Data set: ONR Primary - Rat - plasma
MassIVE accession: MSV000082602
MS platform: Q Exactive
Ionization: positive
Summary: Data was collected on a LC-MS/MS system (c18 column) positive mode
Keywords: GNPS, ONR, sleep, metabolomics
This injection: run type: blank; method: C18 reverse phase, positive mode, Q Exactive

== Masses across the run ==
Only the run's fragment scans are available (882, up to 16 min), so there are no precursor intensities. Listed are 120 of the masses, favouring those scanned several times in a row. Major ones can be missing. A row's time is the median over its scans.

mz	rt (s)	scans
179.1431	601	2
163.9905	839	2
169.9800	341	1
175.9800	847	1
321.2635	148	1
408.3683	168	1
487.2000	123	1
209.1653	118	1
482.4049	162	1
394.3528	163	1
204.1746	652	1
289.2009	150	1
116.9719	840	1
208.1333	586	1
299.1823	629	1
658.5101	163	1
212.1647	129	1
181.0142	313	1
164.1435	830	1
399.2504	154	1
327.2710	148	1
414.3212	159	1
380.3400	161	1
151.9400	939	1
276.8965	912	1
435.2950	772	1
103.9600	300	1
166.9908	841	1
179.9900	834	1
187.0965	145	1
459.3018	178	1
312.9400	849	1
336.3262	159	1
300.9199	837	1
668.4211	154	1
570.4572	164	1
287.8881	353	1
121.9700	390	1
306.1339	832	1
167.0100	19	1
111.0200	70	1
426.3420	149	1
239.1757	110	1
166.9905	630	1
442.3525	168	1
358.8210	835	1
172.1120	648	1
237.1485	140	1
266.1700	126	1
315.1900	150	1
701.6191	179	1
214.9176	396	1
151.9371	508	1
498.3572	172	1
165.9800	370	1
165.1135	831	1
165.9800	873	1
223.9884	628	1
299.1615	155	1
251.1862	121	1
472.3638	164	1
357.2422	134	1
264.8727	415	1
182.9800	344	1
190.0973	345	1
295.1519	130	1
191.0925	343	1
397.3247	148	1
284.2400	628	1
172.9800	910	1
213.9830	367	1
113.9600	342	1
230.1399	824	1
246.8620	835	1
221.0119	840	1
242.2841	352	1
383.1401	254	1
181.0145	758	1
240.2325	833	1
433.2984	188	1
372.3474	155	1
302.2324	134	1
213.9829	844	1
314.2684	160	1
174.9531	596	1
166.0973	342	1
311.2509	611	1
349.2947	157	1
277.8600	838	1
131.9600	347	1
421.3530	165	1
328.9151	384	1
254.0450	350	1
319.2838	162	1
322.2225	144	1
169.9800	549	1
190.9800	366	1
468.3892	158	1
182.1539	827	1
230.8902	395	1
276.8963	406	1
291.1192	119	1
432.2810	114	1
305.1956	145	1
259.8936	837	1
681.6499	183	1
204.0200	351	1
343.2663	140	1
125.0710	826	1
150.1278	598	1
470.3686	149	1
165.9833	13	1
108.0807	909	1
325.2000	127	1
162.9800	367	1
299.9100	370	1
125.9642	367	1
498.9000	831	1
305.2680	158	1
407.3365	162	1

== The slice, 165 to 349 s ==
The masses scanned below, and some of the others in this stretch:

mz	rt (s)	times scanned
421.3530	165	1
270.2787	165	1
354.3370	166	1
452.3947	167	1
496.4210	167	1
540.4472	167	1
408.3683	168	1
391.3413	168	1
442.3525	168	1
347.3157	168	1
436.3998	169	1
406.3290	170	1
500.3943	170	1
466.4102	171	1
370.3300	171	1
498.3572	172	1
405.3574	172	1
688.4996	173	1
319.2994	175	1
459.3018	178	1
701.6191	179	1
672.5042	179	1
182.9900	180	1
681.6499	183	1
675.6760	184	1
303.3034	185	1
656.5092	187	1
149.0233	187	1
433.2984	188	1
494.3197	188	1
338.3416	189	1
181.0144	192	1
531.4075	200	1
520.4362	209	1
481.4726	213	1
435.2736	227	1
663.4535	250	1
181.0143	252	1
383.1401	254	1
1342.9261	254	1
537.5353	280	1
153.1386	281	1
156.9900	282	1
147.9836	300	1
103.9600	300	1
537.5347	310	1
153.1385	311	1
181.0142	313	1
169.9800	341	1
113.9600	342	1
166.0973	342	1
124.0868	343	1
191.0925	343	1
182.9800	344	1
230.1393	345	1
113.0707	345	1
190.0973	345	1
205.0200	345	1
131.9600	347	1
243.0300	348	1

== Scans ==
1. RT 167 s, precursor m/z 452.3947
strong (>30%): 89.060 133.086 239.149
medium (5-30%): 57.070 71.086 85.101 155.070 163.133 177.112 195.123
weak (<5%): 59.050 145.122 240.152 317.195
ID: [M+NH4]+ of C24H50O6; probably CCCCCCCCCCCCCCOCCOCCOCCOCCOCCO or a near isomer. (p = 0.74). Likely class: Organooxygen compounds.
Annotated peaks: 239.149 = C10H23O6+; 195.123 = C8H19O5+; 163.133 = C8H19O3+; 155.070 = C8H11O3+; 145.122 = C8H17O2+; 85.101 = C6H13+; 71.086 = C5H11+; 59.050 = C3H7O+; 57.070 = C4H9+

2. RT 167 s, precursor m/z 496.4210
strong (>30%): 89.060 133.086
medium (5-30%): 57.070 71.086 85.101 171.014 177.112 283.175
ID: Tentatively 3,6,9,12,15,18-Hexaoxadotriacontan-1-ol, CCCCCCCCCCCCCCOCCOCCOCCOCCOCCOCCO or a related isomer (C26H54O7, [M+NH4]+). (p = 0.58). Likely class: Organooxygen compounds.
Annotated peaks: 283.175 = C12H27O7+; 85.101 = C6H13+; 71.086 = C5H11+; 57.070 = C4H9+

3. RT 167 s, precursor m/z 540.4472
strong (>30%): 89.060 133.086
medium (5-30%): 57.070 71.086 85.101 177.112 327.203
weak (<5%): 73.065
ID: Tentatively CCCCCCCCCCCCCCOCCOCCOCCOCCOCCOCCOCCO or a related isomer (C28H58O8, [M+NH4]+). (p = 0.62). Likely class: Organooxygen compounds.
Annotated peaks: 327.203 = C14H31O8+; 85.101 = C6H13+; 71.086 = C5H11+; 57.070 = C4H9+

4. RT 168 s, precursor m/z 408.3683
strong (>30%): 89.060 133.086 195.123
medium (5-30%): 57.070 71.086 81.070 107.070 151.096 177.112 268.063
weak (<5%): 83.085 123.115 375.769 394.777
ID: Tentatively 2-[2-[2-(2-tetradecoxyethoxy)ethoxy]ethoxy]ethanol, CCCCCCCCCCCCCCOCCOCCOCCOCCO or a related isomer (C22H46O5, [M+NH4]+). (p = 0.63). Likely class: Organooxygen compounds.
Annotated peaks: 195.123 = C8H19O5+; 151.096 = C6H15O4+; 107.070 = C4H11O3+; 83.085 = C6H11+; 81.070 = C6H9+; 71.086 = C5H11+; 57.070 = C4H9+

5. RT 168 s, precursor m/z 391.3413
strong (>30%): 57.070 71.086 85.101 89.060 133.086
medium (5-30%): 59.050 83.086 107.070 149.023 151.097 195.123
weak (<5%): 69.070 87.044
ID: Elutes with scan 4, and the two masses fit one molecule, C22H46O5, as [M+NH4]+ there and [M+H]+ here. Tentatively 2-[2-[2-(2-tetradecoxyethoxy)ethoxy]ethoxy]ethanol, CCCCCCCCCCCCCCOCCOCCOCCOCCO or a related isomer (C22H46O5, [M+H]+). (p = 0.65). Likely class: Organooxygen compounds.
Annotated peaks: 195.123 = C8H19O5+; 151.097 = C6H15O4+; 107.070 = C4H11O3+; 85.101 = C6H13+; 83.086 = C6H11+; 71.086 = C5H11+; 59.050 = C3H7O+; 57.070 = C4H9+

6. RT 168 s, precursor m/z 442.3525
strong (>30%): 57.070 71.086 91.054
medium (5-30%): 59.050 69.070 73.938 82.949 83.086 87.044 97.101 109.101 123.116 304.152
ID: Ion formula probably C25H48NO5+. (p = 0.71).
Annotated peaks: 123.116 = C9H15+; 109.101 = C8H13+; 97.101 = C7H13+; 91.054 = C7H7+; 87.044 = C4H7O2+; 83.086 = C6H11+; 71.086 = C5H11+; 69.070 = C5H9+; 59.050 = C3H7O+; 57.070 = C4H9+

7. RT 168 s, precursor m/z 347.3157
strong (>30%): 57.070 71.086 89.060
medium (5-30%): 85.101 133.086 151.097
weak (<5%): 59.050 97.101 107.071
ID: [M+H]+ of C20H42O4; probably 2-[2-(2-tetradecoxyethoxy)ethoxy]ethanol, CCCCCCCCCCCCCCOCCOCCOCCO or a near isomer. (p = 0.71). Likely class: Organooxygen compounds.
Annotated peaks: 151.097 = C6H15O4+; 85.101 = C6H13+; 71.086 = C5H11+; 57.070 = C4H9+

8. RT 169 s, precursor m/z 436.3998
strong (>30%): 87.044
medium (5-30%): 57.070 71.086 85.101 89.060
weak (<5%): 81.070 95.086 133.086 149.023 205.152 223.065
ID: Tentatively 2-[2-[2-(2-hexadecoxyethoxy)ethoxy]ethoxy]ethanol, CCCCCCCCCCCCCCCCOCCOCCOCCOCCO or a related isomer (C24H50O5, [M+NH4]+). (p = 0.51). Likely class: Organooxygen compounds.
Annotated peaks: 95.086 = C7H11+; 87.044 = C4H7O2+; 85.101 = C6H13+; 81.070 = C6H9+; 71.086 = C5H11+; 57.070 = C4H9+
Structure candidates for C24H50O5 [M+NH4]+, most likely first: 36% 2-[2-[2-(2-hexadecoxyethoxy)ethoxy]ethoxy]ethanol, CCCCCCCCCCCCCCCCOCCOCCOCCOCCO; 64% other

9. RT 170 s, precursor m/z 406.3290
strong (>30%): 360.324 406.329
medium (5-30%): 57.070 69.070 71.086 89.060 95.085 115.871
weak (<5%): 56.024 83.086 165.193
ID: Losses from the precursor: CH2O2 to 360.324. Fragments with one fitting formula: 95.085 C7H11+, 89.060 C4H9O2+, 83.086 C6H11+, 71.086 C5H11+, 69.070 C5H9+, 57.070 C4H9+. Ranked ion formulas (unconfirmed): C20H44N3O5+ 0.26. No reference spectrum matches.

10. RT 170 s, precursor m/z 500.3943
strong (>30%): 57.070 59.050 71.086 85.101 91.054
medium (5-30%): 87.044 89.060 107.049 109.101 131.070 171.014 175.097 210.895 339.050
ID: Ranked ion formulas (unconfirmed): C28H54NO6+ 0.85. If C28H54NO6+: assigned product ions: 175.097 C8H15O4+, 131.070 C6H11O3+, 109.101 C8H13+, 107.049 C7H7O+, 91.054 C7H7+, 87.044 C4H7O2+, 85.101 C6H13+, 71.086 C5H11+, 59.050 C3H7O+, 57.070 C4H9+. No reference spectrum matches.

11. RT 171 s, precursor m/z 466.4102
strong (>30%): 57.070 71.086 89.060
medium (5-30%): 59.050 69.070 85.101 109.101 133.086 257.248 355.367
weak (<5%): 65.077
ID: Ion C25H56NO6+, likely [M+NH4]+ of C25H52O6; structure open. (p = 0.89). Likely class: Organooxygen compounds.
Annotated peaks: 109.101 = C8H13+; 85.101 = C6H13+; 71.086 = C5H11+; 69.070 = C5H9+; 59.050 = C3H7O+; 57.070 = C4H9+
Structure candidates for C25H52O6 [M+NH4]+, most likely first: 48% CCCCCCCCCCCCOCCOCCOCCOCCOCCOC(C)C; 11% CCCCCCCCCCCCCCCOCCOCCOCCOCCOCCO; 3% CCCCCCCCCCCCOCCOCCOCCOCCOCCOCCC (in silico); 38% other

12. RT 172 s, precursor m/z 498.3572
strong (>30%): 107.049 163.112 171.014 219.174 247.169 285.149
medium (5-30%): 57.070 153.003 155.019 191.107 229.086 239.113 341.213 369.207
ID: Ion formula probably C31H48NO4+. (p = 0.65).
Annotated peaks: 369.207 = C23H29O4+; 341.213 = C22H29O3+; 285.149 = C18H21O3+; 247.169 = C16H23O2+; 229.086 = C14H13O3+; 219.174 = C15H23O+; 191.107 = C12H15O2+; 163.112 = C11H15O+; 107.049 = C7H7O+; 57.070 = C4H9+

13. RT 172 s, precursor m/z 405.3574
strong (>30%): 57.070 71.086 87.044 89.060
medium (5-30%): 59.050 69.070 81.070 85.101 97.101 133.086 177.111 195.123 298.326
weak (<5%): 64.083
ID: Ion C23H49O5+, likely [M+H]+ of C23H48O5; structure open. (p = 0.97). Likely class: Organooxygen compounds.
Annotated peaks: 195.123 = C8H19O5+; 97.101 = C7H13+; 87.044 = C4H7O2+; 85.101 = C6H13+; 81.070 = C6H9+; 71.086 = C5H11+; 69.070 = C5H9+; 59.050 = C3H7O+; 57.070 = C4H9+

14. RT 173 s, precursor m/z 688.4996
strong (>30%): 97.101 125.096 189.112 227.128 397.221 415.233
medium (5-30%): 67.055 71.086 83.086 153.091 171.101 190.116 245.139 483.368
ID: Ion formula probably C37H70NO10+.
Annotated peaks: 483.368 = C28H51O6+; 415.233 = C21H35O8+; 245.139 = C12H21O5+; 227.128 = C12H19O4+; 189.112 = C9H17O4+; 171.101 = C9H15O3+; 153.091 = C9H13O2+; 125.096 = C8H13O+; 97.101 = C7H13+; 83.086 = C6H11+; 71.086 = C5H11+; 67.055 = C5H7+

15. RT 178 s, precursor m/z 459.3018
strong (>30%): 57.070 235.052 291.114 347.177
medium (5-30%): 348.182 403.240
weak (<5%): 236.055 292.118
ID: Ion C28H44O3P+, likely [M+H]+ of C28H43O3P; structure open. (p = 0.91). Likely class: Benzene and substituted derivatives.
Annotated peaks: 403.240 = C24H36O3P+ loss of C4H8; 347.177 = C20H28O3P+; 291.114 = C16H20O3P+; 235.052 = C12H12O3P+; 57.070 = C4H9+
Structure candidates for C28H43O3P [M+H]+, most likely first: 30% bis(2,4-ditert-butylphenyl) hydrogen phosphite, CC(C)(C)c1ccc(OP(O)Oc2ccc(C(C)(C)C)cc2C(C)(C)C)c(C(C)(C)C)c1; 3% bis(3,5-ditert-butylphenyl) hydrogen phosphite, CC(C)(C)c1cc(OP(O)Oc2cc(C(C)(C)C)cc(C(C)(C)C)c2)cc(C(C)(C)C)c1; 3% bis(3,4-ditert-butylphenyl) hydrogen phosphite, CC(C)(C)c1ccc(OP(O)Oc2ccc(C(C)(C)C)c(C(C)(C)C)c2)cc1C(C)(C)C; 64% other

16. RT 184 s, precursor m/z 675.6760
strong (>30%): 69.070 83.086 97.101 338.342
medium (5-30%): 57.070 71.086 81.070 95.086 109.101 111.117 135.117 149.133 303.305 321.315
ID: The ion is C44H87N2O2+. (p = 0.99). Likely class: Fatty Acyls.
Annotated peaks: 338.342 = C22H44NO+; 321.315 = C22H41O+; 303.305 = C22H39+; 149.133 = C11H17+; 135.117 = C10H15+; 111.117 = C8H15+; 109.101 = C8H13+; 97.101 = C7H13+; 95.086 = C7H11+; 83.086 = C6H11+; 81.070 = C6H9+; 71.086 = C5H11+; 69.070 = C5H9+; 57.070 = C4H9+

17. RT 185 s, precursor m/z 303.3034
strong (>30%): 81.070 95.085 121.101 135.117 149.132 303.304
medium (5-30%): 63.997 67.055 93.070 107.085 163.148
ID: The ion is C22H39+. (p = 0.98).
Annotated peaks: 303.304 = C22H39+ precursor; 163.148 = C12H19+; 149.132 = C11H17+; 135.117 = C10H15+; 121.101 = C9H13+; 107.085 = C8H11+; 95.085 = C7H11+; 93.070 = C7H9+; 81.070 = C6H9+; 67.055 = C5H7+
Structure candidates for C22H40O [M+H-H2O]+, most likely first: 5% 2-ethyl-3-[(2Z,5Z)-octadeca-2,5-dienyl]oxirane, CCCCCCCCCCCCC=CCC=CCC1OC1CC; 3% CCC=CCC=CCC=CC(O)CCCCCCCCCCC (in silico); 3% 2-dodecyl-3-[(2Z,5Z)-octa-2,5-dienyl]oxirane, CCC=CCC=CCC1OC1CCCCCCCCCCCC; 89% other

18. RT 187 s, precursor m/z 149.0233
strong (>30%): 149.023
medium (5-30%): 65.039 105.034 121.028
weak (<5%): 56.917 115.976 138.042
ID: The ion is C8H5O3+. (p = 0.99).
Annotated peaks: 149.023 = C8H5O3+ precursor; 121.028 = C7H5O2+ loss of CO; 105.034 = C7H5O+ loss of CO2; 65.039 = C5H5+ loss of C3O3

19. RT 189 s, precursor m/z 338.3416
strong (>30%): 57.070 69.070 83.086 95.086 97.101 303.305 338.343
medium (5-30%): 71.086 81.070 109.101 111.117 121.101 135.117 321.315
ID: C22H43NO, seen as [M+H]+: FA 22:1 amide. Belongs to fatty acid amide.
Annotated peaks: 338.343 = C22H44NO+ precursor; 321.315 = C22H41O+ loss of NH3; 303.305 = C22H39+ loss of H2O + NH3; 135.117 = C10H15+; 121.101 = C9H13+; 111.117 = C8H15+; 109.101 = C8H13+; 97.101 = C7H13+; 95.086 = C7H11+; 83.086 = C6H11+; 81.070 = C6H9+; 71.086 = C5H11+; 69.070 = C5H9+; 57.070 = C4H9+

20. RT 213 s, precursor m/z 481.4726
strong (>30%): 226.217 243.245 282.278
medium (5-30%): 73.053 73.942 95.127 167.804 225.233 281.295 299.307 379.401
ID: Ion C30H61N2O2+, likely [M+H]+ of C30H60N2O2; structure open. (p = 0.94).
Annotated peaks: 299.307 = C18H39N2O+; 282.278 = C18H36NO+; 281.295 = C18H37N2+; 243.245 = C14H31N2O+; 226.217 = C14H28NO+; 225.233 = C14H29N2+
Structure candidates for C30H60N2O2 [M+H]+, most likely first: 18% CCCCCCCCCCCCCCCC(=O)NCCNC(=O)CCCCCCCCCCC (in silico); 82% other

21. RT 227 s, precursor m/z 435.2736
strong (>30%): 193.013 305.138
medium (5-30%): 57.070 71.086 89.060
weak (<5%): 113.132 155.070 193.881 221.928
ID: Ion C25H39O6+, likely [M+H]+ of C25H38O6; structure open. (p = 0.97). Likely class: Benzene and substituted derivatives.
Annotated peaks: 305.138 = C17H21O5+; 193.013 = C9H5O5+; 155.070 = C8H11O3+; 71.086 = C5H11+; 57.070 = C4H9+
Structure candidates for C25H38O6 [M+H]+, most likely first: 10% 2,5-bis(2-ethylhexoxycarbonyl)benzoic acid, CCCCC(CC)COC(=O)c1ccc(C(=O)OCC(CC)CCCC)c(C(=O)O)c1; 6% 2,4-Di-(2-ethylhexyl) trimellitate, CCCCC(CC)COC(=O)c1ccc(C(=O)O)c(C(=O)OCC(CC)CCCC)c1; 6% 3,4-bis(2-ethylhexoxycarbonyl)benzoic acid, CCCCC(CC)COC(=O)c1ccc(C(=O)O)cc1C(=O)OCC(CC)CCCC; 4% 2,5-bis(octoxycarbonyl)benzoic acid, CCCCCCCCOC(=O)c1ccc(C(=O)OCCCCCCCC)c(C(=O)O)c1; 74% other

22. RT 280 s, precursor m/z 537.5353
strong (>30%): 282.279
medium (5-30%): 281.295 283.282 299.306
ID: Ion C34H69N2O2+, likely [M+H]+ of C34H68N2O2; structure open. (p = 1.00). Likely class: Fatty Acyls.
Annotated peaks: 299.306 = C18H39N2O+; 282.279 = C18H36NO+; 281.295 = C18H37N2+
Structure candidates for C34H68N2O2 [M+H]+, most likely first: 59% N-[2-(hexadecanoylamino)ethyl]hexadecanamide, CCCCCCCCCCCCCCCC(=O)NCCNC(=O)CCCCCCCCCCCCCCC; 41% other

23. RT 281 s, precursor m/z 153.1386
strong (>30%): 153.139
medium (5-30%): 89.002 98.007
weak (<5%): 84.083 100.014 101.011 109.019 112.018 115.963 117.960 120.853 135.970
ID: The ion is C9H17N2+. This ion alone may not settle the call.

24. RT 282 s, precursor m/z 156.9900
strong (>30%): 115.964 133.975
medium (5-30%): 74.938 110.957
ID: Likely nickel adduct ion: NiC4H7N2O+. (p = 0.84)

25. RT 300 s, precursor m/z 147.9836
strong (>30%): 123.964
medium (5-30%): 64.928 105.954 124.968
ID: Reads as inorganic or metal-containing ion. (p = 0.80)

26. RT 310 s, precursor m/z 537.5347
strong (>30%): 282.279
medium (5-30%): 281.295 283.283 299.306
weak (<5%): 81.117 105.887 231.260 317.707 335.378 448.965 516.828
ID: Ion C34H69N2O2+, likely [M+H]+ of C34H68N2O2; structure open. (p = 0.98). Likely class: Fatty Acyls.
Annotated peaks: 299.306 = C18H39N2O+; 282.279 = C18H36NO+; 281.295 = C18H37N2+
Structure candidates for C34H68N2O2 [M+H]+, most likely first: 58% N-[2-(hexadecanoylamino)ethyl]hexadecanamide, CCCCCCCCCCCCCCCC(=O)NCCNC(=O)CCCCCCCCCCCCCCC; 42% other

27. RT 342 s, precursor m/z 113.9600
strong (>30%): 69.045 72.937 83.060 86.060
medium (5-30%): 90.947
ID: No formula scored well. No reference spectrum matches.

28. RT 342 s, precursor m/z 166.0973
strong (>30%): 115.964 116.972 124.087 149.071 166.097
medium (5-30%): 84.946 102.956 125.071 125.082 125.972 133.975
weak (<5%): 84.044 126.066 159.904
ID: The ion is C8H12N3O+. This scan alone may not settle the call.

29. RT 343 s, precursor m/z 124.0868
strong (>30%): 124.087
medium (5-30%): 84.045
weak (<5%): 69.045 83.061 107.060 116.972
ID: The ion is C6H10N3+.

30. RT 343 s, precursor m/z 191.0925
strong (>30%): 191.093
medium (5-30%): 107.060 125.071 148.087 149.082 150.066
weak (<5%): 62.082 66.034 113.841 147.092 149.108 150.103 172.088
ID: The ion is C9H11N4O+. (p = 1.00).
Annotated peaks: 191.093 = C9H11N4O+ precursor; 150.066 = C7H8N3O+ loss of C2H3N; 149.082 = C7H9N4+ loss of C2H2O; 148.087 = C8H10N3+ loss of HNCO; 125.071 = C6H9N2O+ loss of C3H2N2; 107.060 = C6H7N2+ loss of C3H4N2O; 66.034 = C4H4N+

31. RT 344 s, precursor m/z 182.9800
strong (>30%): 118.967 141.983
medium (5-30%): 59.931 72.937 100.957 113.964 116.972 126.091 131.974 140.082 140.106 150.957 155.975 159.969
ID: Reads as inorganic or metal-containing ion. (p = 0.80)

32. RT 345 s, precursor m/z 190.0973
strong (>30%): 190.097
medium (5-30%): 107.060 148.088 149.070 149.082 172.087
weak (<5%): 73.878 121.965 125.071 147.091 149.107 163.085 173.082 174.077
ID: The ion is C10H12N3O+. (p = 1.00).
Annotated peaks: 190.097 = C10H12N3O+ precursor; 172.087 = C10H10N3+ loss of H2O; 149.070 = C8H9N2O+ loss of C2H3N; 148.088 = C8H10N3+ loss of C2H2O; 147.091 = C9H11N2+ loss of HNCO; 125.071 = C6H9N2O+ loss of C4H3N; 107.060 = C6H7N2+ loss of C4H5NO

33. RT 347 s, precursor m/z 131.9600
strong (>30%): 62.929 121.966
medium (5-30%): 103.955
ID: Reads as inorganic or metal-containing ion. (p = 0.80)

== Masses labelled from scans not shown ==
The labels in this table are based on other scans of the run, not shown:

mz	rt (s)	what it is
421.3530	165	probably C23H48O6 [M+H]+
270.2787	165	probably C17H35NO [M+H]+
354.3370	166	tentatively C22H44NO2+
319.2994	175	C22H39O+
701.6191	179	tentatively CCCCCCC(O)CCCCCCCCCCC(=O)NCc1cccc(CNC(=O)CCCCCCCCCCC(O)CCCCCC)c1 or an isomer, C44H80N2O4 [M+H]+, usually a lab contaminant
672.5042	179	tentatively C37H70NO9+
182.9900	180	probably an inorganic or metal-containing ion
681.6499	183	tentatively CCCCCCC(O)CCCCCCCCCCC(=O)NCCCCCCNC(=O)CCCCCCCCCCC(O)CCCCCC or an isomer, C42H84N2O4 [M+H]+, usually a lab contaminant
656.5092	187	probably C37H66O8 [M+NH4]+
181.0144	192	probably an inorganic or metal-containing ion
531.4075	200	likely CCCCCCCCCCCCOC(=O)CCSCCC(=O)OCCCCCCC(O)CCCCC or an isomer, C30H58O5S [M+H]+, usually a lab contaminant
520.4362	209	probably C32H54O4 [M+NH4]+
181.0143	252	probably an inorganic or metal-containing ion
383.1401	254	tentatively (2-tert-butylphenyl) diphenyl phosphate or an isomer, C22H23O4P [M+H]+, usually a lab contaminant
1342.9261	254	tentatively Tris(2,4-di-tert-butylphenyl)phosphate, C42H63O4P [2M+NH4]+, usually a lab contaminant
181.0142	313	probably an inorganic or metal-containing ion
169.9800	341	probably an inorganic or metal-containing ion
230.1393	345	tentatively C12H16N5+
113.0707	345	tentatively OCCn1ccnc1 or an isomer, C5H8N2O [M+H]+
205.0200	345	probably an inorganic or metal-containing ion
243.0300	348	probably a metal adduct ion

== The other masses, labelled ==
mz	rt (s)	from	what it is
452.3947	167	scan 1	likely CCCCCCCCCCCCCCOCCOCCOCCOCCOCCO or an isomer, C24H50O6 [M+NH4]+, usually a lab contaminant
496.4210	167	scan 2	tentatively 3,6,9,12,15,18-Hexaoxadotriacontan-1-ol or an isomer, C26H54O7 [M+NH4]+, usually a lab contaminant
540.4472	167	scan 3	tentatively CCCCCCCCCCCCCCOCCOCCOCCOCCOCCOCCOCCO or an isomer, C28H58O8 [M+NH4]+, usually a lab contaminant
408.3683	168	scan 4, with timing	probably [M+NH4]+ of the molecule that gives 391.3413 (C22H46O5), usually a lab contaminant
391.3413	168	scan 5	tentatively 2-[2-[2-(2-tetradecoxyethoxy)ethoxy]ethoxy]ethanol or an isomer, C22H46O5 [M+H]+, usually a lab contaminant
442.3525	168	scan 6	tentatively C25H48NO5+
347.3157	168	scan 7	likely 2-[2-(2-tetradecoxyethoxy)ethoxy]ethanol or an isomer, C20H42O4 [M+H]+, usually a lab contaminant
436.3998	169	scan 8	tentatively 2-[2-[2-(2-hexadecoxyethoxy)ethoxy]ethoxy]ethanol or an isomer, C24H50O5 [M+NH4]+, usually a lab contaminant
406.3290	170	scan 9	unlabelled
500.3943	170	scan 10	unlabelled
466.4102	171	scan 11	probably C25H52O6 [M+NH4]+
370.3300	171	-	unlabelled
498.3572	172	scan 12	tentatively C31H48NO4+
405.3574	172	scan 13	probably C23H48O5 [M+H]+
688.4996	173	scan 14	tentatively C37H70NO10+
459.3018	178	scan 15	probably C28H43O3P [M+H]+
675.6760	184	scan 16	C44H87N2O2+
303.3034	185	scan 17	C22H39+
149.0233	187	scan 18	C8H5O3+
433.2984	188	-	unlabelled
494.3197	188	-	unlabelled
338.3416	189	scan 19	putatively FA 22:1 amide, C22H43NO [M+H]+, usually a lab contaminant
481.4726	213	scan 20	probably C30H60N2O2 [M+H]+
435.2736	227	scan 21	probably C25H38O6 [M+H]+
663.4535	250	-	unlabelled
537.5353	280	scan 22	probably C34H68N2O2 [M+H]+
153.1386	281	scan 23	probably C9H17N2+
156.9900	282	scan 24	probably a nickel adduct ion
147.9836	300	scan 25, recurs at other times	probably an inorganic or metal-containing ion (perhaps background, or a peak's tail)
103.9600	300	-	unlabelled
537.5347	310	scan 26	probably C34H68N2O2 [M+H]+
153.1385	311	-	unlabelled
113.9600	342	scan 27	unlabelled
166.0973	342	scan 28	probably C8H12N3O+
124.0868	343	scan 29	probably C6H10N3+
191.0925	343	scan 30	C9H11N4O+
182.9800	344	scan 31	probably an inorganic or metal-containing ion
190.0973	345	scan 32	C10H12N3O+
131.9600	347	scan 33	probably an inorganic or metal-containing ion

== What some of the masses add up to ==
- At 168 s, 2 masses probably come from one molecule, tentatively 2-[2-[2-(2-tetradecoxyethoxy)ethoxy]ethoxy]ethanol or an isomer (C22H46O5), usually a lab contaminant: 391.3413 [M+H]+ and 408.3683 [M+NH4]+.